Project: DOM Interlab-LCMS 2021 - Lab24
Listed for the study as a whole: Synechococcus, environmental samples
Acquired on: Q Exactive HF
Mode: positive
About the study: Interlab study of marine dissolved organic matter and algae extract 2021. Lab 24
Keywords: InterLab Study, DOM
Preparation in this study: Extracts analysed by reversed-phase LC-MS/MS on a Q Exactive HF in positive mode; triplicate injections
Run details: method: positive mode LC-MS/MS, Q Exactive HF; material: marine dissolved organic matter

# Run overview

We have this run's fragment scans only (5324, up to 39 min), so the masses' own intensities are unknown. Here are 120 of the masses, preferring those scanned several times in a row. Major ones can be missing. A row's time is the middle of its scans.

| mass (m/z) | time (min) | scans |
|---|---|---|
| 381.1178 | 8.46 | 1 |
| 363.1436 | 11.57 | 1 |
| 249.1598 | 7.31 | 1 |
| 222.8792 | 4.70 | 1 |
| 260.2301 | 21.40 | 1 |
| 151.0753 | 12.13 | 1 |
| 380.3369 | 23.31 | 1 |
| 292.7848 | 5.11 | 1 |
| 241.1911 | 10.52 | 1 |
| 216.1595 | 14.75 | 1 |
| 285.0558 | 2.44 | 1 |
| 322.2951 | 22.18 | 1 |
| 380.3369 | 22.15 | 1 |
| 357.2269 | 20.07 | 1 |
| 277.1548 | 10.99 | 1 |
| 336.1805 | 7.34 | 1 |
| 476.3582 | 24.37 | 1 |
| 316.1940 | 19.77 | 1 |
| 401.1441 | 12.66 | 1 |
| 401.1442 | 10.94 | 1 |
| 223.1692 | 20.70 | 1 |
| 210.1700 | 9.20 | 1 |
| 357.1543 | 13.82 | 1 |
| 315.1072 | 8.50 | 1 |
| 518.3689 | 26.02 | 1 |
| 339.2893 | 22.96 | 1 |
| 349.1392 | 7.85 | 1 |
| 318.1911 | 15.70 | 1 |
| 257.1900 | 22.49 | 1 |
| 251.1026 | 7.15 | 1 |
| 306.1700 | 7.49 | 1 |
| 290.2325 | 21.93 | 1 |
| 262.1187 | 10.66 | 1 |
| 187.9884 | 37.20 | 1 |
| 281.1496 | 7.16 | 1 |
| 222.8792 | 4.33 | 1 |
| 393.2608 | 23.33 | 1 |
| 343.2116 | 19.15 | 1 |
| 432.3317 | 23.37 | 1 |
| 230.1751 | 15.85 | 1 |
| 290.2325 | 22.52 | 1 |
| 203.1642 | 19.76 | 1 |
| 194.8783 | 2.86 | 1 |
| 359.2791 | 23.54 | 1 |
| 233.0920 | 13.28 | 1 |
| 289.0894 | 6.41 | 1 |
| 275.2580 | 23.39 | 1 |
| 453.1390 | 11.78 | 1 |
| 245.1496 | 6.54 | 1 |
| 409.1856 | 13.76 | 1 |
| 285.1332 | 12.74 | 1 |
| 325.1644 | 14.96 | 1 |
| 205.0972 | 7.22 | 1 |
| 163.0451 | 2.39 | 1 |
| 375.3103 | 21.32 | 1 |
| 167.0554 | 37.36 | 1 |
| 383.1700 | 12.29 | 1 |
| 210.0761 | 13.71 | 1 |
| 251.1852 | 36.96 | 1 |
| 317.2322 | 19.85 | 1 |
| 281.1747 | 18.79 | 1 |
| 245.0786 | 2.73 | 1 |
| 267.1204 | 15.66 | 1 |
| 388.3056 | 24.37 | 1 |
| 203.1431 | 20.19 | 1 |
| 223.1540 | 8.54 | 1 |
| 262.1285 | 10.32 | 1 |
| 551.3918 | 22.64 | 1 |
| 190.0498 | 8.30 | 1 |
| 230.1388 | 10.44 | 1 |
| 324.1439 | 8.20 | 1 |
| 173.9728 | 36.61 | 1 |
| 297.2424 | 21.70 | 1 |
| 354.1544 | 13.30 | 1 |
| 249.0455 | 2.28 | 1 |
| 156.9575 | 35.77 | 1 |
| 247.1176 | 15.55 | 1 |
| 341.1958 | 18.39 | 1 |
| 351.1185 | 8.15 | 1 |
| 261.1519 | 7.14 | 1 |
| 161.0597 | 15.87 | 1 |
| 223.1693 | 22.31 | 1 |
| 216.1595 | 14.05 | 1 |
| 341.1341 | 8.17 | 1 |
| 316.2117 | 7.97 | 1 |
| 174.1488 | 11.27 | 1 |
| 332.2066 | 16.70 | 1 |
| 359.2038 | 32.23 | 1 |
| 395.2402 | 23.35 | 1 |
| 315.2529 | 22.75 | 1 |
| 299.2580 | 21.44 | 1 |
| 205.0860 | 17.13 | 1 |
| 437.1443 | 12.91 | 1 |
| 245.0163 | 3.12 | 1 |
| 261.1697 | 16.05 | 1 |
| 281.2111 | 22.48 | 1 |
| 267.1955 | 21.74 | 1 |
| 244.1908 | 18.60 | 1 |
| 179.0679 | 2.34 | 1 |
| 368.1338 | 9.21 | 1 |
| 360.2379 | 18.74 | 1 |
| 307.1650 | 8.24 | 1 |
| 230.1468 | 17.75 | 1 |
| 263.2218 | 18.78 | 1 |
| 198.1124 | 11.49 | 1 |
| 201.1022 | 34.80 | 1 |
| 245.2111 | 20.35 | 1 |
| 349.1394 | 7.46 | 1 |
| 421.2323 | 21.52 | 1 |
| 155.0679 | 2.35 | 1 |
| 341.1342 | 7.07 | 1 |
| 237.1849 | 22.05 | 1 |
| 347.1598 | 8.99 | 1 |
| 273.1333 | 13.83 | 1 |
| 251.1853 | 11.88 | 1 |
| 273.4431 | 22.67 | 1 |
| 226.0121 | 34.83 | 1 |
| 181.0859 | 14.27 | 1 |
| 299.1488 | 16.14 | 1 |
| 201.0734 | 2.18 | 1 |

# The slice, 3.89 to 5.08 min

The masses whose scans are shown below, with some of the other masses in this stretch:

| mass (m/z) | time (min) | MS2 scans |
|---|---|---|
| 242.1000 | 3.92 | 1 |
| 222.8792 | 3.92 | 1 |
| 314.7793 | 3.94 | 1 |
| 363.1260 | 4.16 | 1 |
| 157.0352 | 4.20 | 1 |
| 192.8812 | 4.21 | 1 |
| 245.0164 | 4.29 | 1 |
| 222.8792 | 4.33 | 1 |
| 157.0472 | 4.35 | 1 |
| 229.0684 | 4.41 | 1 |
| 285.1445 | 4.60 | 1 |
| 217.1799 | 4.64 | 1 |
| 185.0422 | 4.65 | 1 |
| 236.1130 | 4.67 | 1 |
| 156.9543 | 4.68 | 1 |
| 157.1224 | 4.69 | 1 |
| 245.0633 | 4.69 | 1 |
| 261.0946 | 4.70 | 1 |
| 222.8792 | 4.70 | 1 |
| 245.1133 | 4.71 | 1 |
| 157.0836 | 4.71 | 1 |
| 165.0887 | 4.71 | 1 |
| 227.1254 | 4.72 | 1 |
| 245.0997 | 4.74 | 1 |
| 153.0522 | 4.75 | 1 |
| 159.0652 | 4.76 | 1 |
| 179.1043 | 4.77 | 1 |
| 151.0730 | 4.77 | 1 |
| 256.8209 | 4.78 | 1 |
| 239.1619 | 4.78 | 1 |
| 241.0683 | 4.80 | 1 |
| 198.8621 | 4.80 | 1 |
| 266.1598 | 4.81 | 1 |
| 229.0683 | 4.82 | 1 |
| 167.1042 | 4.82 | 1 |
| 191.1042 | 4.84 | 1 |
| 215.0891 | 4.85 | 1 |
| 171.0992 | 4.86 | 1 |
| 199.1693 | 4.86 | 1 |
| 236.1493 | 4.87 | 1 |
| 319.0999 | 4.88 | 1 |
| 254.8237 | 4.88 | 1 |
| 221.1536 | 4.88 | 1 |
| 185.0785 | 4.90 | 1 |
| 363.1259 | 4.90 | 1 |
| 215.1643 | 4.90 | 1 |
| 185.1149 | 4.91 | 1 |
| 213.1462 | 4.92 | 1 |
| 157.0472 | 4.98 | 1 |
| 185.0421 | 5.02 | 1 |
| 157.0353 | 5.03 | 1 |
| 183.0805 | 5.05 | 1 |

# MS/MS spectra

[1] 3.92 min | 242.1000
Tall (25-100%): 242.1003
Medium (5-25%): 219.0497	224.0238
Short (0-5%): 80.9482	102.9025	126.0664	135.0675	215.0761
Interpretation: Ion formula C9H17NNaO5+; adduct and structure open. Another ion of the same compound would help confirm this.

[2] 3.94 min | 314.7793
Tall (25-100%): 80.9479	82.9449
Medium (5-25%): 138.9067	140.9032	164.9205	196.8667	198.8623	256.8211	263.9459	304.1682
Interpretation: Reads as inorganic or metal-containing ion.

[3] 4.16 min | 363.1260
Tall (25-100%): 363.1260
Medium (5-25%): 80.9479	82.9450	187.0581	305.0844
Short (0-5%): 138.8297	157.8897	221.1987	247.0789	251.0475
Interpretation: Best ion formula, uncertain: C13H24NaO10+. This scan alone may not settle the call.

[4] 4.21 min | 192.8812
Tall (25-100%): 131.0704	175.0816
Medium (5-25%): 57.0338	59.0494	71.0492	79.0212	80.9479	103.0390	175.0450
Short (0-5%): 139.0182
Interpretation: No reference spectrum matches. Formula: undetermined.

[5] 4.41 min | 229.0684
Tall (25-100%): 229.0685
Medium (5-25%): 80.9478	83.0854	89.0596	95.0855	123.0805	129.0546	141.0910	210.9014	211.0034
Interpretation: Best ion formula, uncertain: C8H14NaO6+.

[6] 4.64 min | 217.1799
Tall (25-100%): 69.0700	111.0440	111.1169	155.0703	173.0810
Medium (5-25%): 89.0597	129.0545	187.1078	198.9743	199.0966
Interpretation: Ion C12H25O3+, likely [M+H]+ of C12H24O3; structure open.

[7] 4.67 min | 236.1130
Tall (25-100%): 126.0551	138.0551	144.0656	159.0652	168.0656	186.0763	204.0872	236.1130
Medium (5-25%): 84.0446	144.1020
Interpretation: Ion C9H18NO6+, likely [M+H]+ of C9H17NO6; structure open. Class: Organooxygen compounds.
Assigned peaks: 236.1130 C9H18NO6+ precursor | 204.0872 C8H14NO5+ loss of CH4O | 186.0763 C8H12NO4+ | 168.0656 C8H10NO3+ | 159.0652 C7H11O4+ loss of C2H7NO2 | 144.1020 C7H14NO2+ loss of C2H4O4 | 144.0656 C6H10NO3+ loss of C3H8O3 | 138.0551 C7H8NO2+ | 126.0551 C6H8NO2+ | 84.0446 C4H6NO+ loss of C5H12O5
Structure candidates for C9H17NO6 [M+H]+, most likely first: COC1C(O)C(CO)OC(O)C1NC(C)=O, p=0.13 | Methyl 2-acetamido-2-deoxy-glucopyranoside, COC1OC(CO)C(O)C(O)C1NC(C)=O, p=0.10 | something else, p=0.77

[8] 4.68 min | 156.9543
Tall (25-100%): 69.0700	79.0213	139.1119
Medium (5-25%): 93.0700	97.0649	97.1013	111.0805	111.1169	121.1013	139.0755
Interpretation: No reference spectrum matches. Formula: undetermined.

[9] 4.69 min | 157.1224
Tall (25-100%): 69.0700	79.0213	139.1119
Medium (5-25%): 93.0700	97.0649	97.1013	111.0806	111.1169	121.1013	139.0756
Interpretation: Ion C9H17O2+, likely [M+H]+ of C9H16O2; structure open.
Assigned peaks: 139.1119 C9H15O+ loss of H2O | 121.1013 C9H13+ loss of 2 H2O | 111.1169 C8H15+ loss of CH2O2 | 111.0806 C7H11O+ loss of C2H6O | 97.1013 C7H13+ loss of C2H4O2 | 97.0649 C6H9O+ loss of C3H8O | 93.0700 C7H9+ | 69.0700 C5H9+ loss of C4H8O2
Structure candidates for C9H16O2 [M+H]+, most likely first: Delta-nonalactone, CCCCC1CCCC(=O)O1, p=0.10 | something else, p=0.90

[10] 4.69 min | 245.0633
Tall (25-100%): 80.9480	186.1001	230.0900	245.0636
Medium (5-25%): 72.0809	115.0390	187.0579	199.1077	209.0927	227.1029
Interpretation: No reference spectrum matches. Formula: undetermined. By mass alone: 115.0390 C5H7O3+.

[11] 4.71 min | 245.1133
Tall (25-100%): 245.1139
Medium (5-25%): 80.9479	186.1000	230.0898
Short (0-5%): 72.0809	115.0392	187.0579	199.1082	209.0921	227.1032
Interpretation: Ion formula C10H17N2O5+; adduct and structure open.
Assigned peaks: 245.1139 C10H17N2O5+ precursor | 230.0898 C9H14N2O5+• | 227.1032 C10H15N2O4+ loss of H2O | 209.0921 C10H13N2O3+ loss of 2 H2O | 199.1082 C9H15N2O3+ loss of CH2O2 | 115.0392 C5H7O3+ loss of C5H10N2O2 | 72.0809 C4H10N+ loss of C6H7NO5

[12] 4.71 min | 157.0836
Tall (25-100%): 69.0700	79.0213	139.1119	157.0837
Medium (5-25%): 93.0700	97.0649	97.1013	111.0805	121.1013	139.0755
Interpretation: Ion C6H14NaO3+, likely [M+Na]+ of C6H14O3; structure open. Some main peaks are unassigned, so the spectrum may be mixed.

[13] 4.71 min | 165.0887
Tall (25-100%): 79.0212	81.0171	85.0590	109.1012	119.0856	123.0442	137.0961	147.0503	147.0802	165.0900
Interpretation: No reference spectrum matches. Formula: undetermined. By mass alone: 109.1012 C8H13+.

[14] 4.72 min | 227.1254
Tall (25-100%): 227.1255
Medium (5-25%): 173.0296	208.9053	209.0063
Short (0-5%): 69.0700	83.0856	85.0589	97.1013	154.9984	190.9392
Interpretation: Best ion formula, uncertain: C10H20NaO4+. This scan alone may not settle the call.

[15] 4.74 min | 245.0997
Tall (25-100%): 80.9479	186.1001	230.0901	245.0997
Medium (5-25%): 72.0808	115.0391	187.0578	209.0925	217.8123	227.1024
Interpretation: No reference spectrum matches. Formula: undetermined. By mass alone: 72.0808 C4H10N+.

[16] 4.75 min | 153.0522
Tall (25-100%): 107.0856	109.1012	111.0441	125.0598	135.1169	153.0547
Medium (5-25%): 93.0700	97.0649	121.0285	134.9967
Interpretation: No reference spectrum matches. Formula: undetermined. By mass alone: 111.0441 C6H7O2+, 97.0649 C6H9O+.

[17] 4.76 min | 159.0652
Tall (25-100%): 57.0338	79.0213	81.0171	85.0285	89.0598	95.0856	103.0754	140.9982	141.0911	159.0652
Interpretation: Ion C7H11O4+, likely [M+H]+ of C7H10O4; structure open.
Assigned peaks: 159.0652 C7H11O4+ precursor | 103.0754 C5H11O2+ loss of C2O2 | 89.0598 C4H9O2+ loss of C3H2O2 | 85.0285 C4H5O2+ loss of C3H6O2 | 57.0338 C3H5O+ loss of C4H6O3

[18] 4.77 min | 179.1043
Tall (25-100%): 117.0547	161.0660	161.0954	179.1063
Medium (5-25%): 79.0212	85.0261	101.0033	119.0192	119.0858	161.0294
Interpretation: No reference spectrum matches. Formula: undetermined. By mass alone: 117.0547 C5H9O3+.

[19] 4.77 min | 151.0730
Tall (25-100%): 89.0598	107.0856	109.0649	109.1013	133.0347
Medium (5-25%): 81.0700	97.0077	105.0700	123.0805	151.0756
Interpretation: Ion formula C9H11O2+; adduct and structure open.
Assigned peaks: 151.0756 C9H11O2+ precursor | 123.0805 C8H11O+ loss of CO | 109.0649 C7H9O+ loss of C2H2O | 107.0856 C8H11+ loss of CO2 | 105.0700 C8H9+ loss of CH2O2 | 81.0700 C6H9+ loss of C3H2O2

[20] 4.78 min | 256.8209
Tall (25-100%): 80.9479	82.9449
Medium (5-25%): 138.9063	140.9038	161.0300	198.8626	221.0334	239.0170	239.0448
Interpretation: Reads as inorganic or metal-containing ion.

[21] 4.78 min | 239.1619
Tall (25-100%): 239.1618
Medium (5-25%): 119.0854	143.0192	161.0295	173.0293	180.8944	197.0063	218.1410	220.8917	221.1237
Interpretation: Best ion formula, uncertain: C12H24NaO3+. Another ion of the same compound would help confirm this.

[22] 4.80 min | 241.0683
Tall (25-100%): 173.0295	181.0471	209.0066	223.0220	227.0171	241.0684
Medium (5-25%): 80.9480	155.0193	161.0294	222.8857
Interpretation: Ion formula C9H14NaO6+; adduct and structure open.

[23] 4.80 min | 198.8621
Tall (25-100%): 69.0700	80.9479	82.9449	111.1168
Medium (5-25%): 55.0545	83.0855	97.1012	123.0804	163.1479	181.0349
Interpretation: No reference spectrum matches. Formula: undetermined.

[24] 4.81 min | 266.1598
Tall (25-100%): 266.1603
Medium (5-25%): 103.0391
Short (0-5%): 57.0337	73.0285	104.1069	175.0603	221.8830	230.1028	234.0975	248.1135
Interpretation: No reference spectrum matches. Formula: undetermined. Neutral losses: C6H10O5 to 104.1069. By mass alone: 104.1069 C5H14NO+, 103.0391 C4H7O3+, 73.0285 C3H5O2+, 57.0337 C3H5O+.

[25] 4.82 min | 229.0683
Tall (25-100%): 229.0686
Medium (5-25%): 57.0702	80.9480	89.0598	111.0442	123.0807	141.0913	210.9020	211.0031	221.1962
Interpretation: Ion C8H14NaO6+, likely [M+Na]+ of C8H14O6; structure open. This scan alone may not settle the call.
Assigned peaks: 229.0686 C8H14NaO6+ precursor | 111.0442 C6H7O2+ | 89.0598 C4H9O2+ loss of C4H5NaO4 | 57.0702 C4H9+ loss of C4H5NaO6

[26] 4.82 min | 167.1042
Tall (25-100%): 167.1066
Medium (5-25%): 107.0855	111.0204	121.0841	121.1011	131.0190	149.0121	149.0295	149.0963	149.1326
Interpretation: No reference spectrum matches. Formula: undetermined.

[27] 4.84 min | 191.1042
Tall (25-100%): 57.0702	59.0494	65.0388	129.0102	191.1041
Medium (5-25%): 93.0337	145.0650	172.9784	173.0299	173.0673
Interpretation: Best ion formula, uncertain: C10H16NaO2+.
Assigned peaks: 191.1041 C10H16NaO2+ precursor | 93.0337 C6H5O+ | 65.0388 C5H5+ loss of C5H11NaO2 | 59.0494 C3H7O+ loss of C7H9NaO | 57.0702 C4H9+ loss of C6H7NaO2

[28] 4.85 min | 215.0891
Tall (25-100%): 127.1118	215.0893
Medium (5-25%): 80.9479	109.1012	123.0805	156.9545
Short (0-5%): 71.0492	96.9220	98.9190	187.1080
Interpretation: Best ion formula, uncertain: C8H16NaO5+. This spectrum alone may not be enough to confirm it.
Assigned peaks: 215.0893 C8H16NaO5+ precursor | 123.0805 C8H11O+ | 71.0492 C4H7O+ loss of C4H9NaO4

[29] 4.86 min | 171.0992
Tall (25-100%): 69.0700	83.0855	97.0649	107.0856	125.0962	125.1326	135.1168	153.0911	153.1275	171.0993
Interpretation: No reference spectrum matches. Formula: undetermined. By mass alone: 97.0649 C6H9O+.

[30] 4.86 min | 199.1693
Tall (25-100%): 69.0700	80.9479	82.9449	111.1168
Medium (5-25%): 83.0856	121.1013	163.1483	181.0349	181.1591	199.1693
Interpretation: Ion formula C12H23O2+; adduct and structure open.

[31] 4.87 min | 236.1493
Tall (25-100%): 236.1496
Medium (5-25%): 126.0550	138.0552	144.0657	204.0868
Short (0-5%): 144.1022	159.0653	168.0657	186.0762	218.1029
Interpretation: Best ion formula, uncertain: C10H22NO5+. This spectrum alone may not be enough to confirm it.
Assigned peaks: 236.1496 C10H22NO5+ precursor | 159.0653 C7H11O4+ | 144.1022 C7H14NO2+ loss of C3H8O3 | 138.0552 C7H8NO2+ | 126.0550 C6H8NO2+
Structure candidates for C10H21NO5 [M]+, most likely first: C[N+](C)(C)C(CCOCC(O)CO)C(=O)[O-], p=0.29 | something else, p=0.71

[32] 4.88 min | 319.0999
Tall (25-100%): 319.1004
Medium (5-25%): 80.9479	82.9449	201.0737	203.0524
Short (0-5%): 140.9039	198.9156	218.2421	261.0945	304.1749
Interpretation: Ion C11H20NaO9+, likely [M+Na]+ of C11H20O9; structure open.

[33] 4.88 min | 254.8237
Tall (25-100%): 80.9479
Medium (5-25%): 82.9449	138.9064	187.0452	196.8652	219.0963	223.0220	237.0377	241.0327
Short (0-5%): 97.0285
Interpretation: Reads as salt cluster ion (Cl4Na5+).

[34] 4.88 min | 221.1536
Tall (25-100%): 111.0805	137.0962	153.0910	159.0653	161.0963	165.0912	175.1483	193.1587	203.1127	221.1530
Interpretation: Ion C14H21O2+, likely [M+H]+ of C14H20O2; structure open.
Assigned peaks: 221.1530 C14H21O2+ precursor | 193.1587 C13H21O+ loss of CO | 175.1483 C13H19+ loss of CH2O2 | 165.0912 C10H13O2+ loss of C4H8 | 161.0963 C11H13O+ loss of C3H8O | 153.0910 C9H13O2+ loss of C5H8 | 137.0962 C9H13O+ loss of C5H8O | 111.0805 C7H11O+ loss of C7H10O
Structure candidates for C14H20O2 [M+H]+, most likely first: 2,6-Di-tert-butyl-1,4-benzoquinone, CC(C)(C)C1=CC(=O)C=C(C(C)(C)C)C1=O, p=0.06 | 3,5-Di-tert-butyl-o-benzoquinone, CC(C)(C)C1=CC(=O)C(=O)C(C(C)(C)C)=C1, p=0.06 | something else, p=0.88

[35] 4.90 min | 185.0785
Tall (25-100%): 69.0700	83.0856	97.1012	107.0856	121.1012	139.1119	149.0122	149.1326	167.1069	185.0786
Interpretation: Best ion formula, uncertain: C7H14NaO4+.

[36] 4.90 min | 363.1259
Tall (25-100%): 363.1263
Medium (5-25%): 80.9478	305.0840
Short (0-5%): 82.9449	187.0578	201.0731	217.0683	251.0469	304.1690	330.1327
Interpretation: Best ion formula, uncertain: C13H24NaO10+. This scan alone may not settle the call.

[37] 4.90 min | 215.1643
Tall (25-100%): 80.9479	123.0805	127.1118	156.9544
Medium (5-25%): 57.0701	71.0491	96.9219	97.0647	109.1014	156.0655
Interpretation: Best ion formula, uncertain: C12H23O3+.
Assigned peaks: 127.1118 C8H15O+ loss of C4H8O2 | 109.1014 C8H13+ loss of C4H10O3 | 97.0647 C6H9O+ loss of C6H14O2 | 71.0491 C4H7O+ loss of C8H16O2 | 57.0701 C4H9+ loss of C8H14O3

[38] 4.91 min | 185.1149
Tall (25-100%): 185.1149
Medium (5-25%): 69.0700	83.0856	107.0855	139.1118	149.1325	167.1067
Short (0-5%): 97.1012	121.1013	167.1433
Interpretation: Best ion formula, uncertain: C8H18NaO3+. This scan alone may not settle the call.

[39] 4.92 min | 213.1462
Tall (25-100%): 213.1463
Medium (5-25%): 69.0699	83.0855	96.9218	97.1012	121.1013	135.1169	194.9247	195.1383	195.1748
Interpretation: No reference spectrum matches. Formula: undetermined.

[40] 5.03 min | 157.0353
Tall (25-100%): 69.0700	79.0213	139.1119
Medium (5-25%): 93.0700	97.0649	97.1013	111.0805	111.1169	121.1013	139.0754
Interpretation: Best ion formula, uncertain: C4H13O2S2+. Some main peaks are unassigned, so the spectrum may be mixed.

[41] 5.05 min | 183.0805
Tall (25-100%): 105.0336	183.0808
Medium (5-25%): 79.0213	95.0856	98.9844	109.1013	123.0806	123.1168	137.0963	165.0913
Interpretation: Ion C13H11O+, likely [M+H]+ of C13H10O; structure open. Class: Benzene and substituted derivatives.
Assigned peaks: 183.0808 C13H11O+ precursor | 105.0336 C7H5O+ loss of C6H6
Structure candidates for C13H10O [M+H]+, most likely first: Benzophenone, O=C(c1ccccc1)c1ccccc1, p=0.42 | 1-phenylhepta-3,5-diyn-1-one, CC#CC#CCC(=O)c1ccccc1, p=0.04 | something else, p=0.54

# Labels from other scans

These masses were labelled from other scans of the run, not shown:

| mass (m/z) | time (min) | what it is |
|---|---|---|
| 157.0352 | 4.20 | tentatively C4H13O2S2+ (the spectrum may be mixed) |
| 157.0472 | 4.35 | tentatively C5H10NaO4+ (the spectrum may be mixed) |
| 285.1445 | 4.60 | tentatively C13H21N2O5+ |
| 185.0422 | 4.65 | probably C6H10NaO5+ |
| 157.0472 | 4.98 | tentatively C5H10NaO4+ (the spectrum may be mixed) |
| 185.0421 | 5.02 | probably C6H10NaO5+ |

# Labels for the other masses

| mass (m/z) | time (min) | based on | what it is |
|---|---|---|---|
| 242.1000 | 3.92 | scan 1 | probably C9H17NNaO5+ |
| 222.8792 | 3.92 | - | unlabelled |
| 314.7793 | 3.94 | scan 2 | probably an inorganic or metal-containing ion |
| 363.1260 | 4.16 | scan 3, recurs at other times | tentatively C13H24NaO10+ (perhaps background, or a peak's tail) |
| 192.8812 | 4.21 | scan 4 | unlabelled |
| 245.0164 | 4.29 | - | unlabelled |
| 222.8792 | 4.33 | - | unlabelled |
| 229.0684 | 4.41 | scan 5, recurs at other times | tentatively C8H14NaO6+ (perhaps background, or a peak's tail) |
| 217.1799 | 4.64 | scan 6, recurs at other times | probably C12H24O3 [M+H]+ (perhaps background, or a peak's tail) |
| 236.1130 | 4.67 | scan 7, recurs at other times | probably C9H17NO6 [M+H]+ (perhaps background, or a peak's tail) |
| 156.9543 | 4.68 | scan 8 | unlabelled |
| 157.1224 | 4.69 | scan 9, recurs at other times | probably C9H16O2 [M+H]+ (perhaps background, or a peak's tail) |
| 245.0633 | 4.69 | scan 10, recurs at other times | unlabelled (perhaps background, or a peak's tail) |
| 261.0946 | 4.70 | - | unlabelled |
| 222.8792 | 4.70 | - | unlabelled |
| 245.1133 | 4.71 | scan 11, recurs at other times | C10H17N2O5+ (perhaps background, or a peak's tail) |
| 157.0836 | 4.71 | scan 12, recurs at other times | probably C6H14O3 [M+Na]+ (the spectrum may be mixed) (perhaps background, or a peak's tail) |
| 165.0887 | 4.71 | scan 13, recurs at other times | unlabelled (perhaps background, or a peak's tail) |
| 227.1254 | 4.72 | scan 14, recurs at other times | tentatively C10H20NaO4+ (perhaps background, or a peak's tail) |
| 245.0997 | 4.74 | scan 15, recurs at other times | unlabelled (perhaps background, or a peak's tail) |
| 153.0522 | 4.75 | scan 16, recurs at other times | unlabelled (perhaps background, or a peak's tail) |
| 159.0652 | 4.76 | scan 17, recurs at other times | probably C7H10O4 [M+H]+ (perhaps background, or a peak's tail) |
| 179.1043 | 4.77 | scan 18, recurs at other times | unlabelled (perhaps background, or a peak's tail) |
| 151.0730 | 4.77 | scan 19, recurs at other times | C9H11O2+ (perhaps background, or a peak's tail) |
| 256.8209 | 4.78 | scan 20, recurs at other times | probably an inorganic or metal-containing ion (perhaps background, or a peak's tail) |
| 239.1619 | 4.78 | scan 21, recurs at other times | tentatively C12H24NaO3+ (perhaps background, or a peak's tail) |
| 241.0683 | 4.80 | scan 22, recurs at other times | probably C9H14NaO6+ (perhaps background, or a peak's tail) |
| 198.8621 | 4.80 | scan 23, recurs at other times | unlabelled (perhaps background, or a peak's tail) |
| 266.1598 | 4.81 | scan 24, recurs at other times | unlabelled (perhaps background, or a peak's tail) |
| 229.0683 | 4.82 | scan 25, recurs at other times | probably C8H14O6 [M+Na]+ (perhaps background, or a peak's tail) |
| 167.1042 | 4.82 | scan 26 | unlabelled |
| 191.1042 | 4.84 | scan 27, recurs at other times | tentatively C10H16NaO2+ (perhaps background, or a peak's tail) |
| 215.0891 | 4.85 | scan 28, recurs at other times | tentatively C8H16NaO5+ (perhaps background, or a peak's tail) |
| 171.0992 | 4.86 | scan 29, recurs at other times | unlabelled (perhaps background, or a peak's tail) |
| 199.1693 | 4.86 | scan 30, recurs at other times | probably C12H23O2+ (perhaps background, or a peak's tail) |
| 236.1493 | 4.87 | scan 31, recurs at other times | tentatively C10H22NO5+ (perhaps background, or a peak's tail) |
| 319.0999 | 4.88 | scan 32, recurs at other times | probably C11H20O9 [M+Na]+ (perhaps background, or a peak's tail) |
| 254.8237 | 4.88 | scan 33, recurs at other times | probably a salt cluster ion (perhaps background, or a peak's tail) |
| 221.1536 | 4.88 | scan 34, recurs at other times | probably C14H20O2 [M+H]+ (perhaps background, or a peak's tail) |
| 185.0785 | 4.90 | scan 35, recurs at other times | tentatively C7H14NaO4+ (perhaps background, or a peak's tail) |
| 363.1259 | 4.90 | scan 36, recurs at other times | tentatively C13H24NaO10+ (perhaps background, or a peak's tail) |
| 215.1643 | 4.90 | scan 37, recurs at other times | tentatively C12H23O3+ (perhaps background, or a peak's tail) |
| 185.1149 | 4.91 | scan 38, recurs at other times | tentatively C8H18NaO3+ (perhaps background, or a peak's tail) |
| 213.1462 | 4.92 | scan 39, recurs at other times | unlabelled (perhaps background, or a peak's tail) |
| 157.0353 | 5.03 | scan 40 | tentatively C4H13O2S2+ (the spectrum may be mixed) |
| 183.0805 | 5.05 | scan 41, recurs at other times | probably C13H10O [M+H]+ (perhaps background, or a peak's tail) |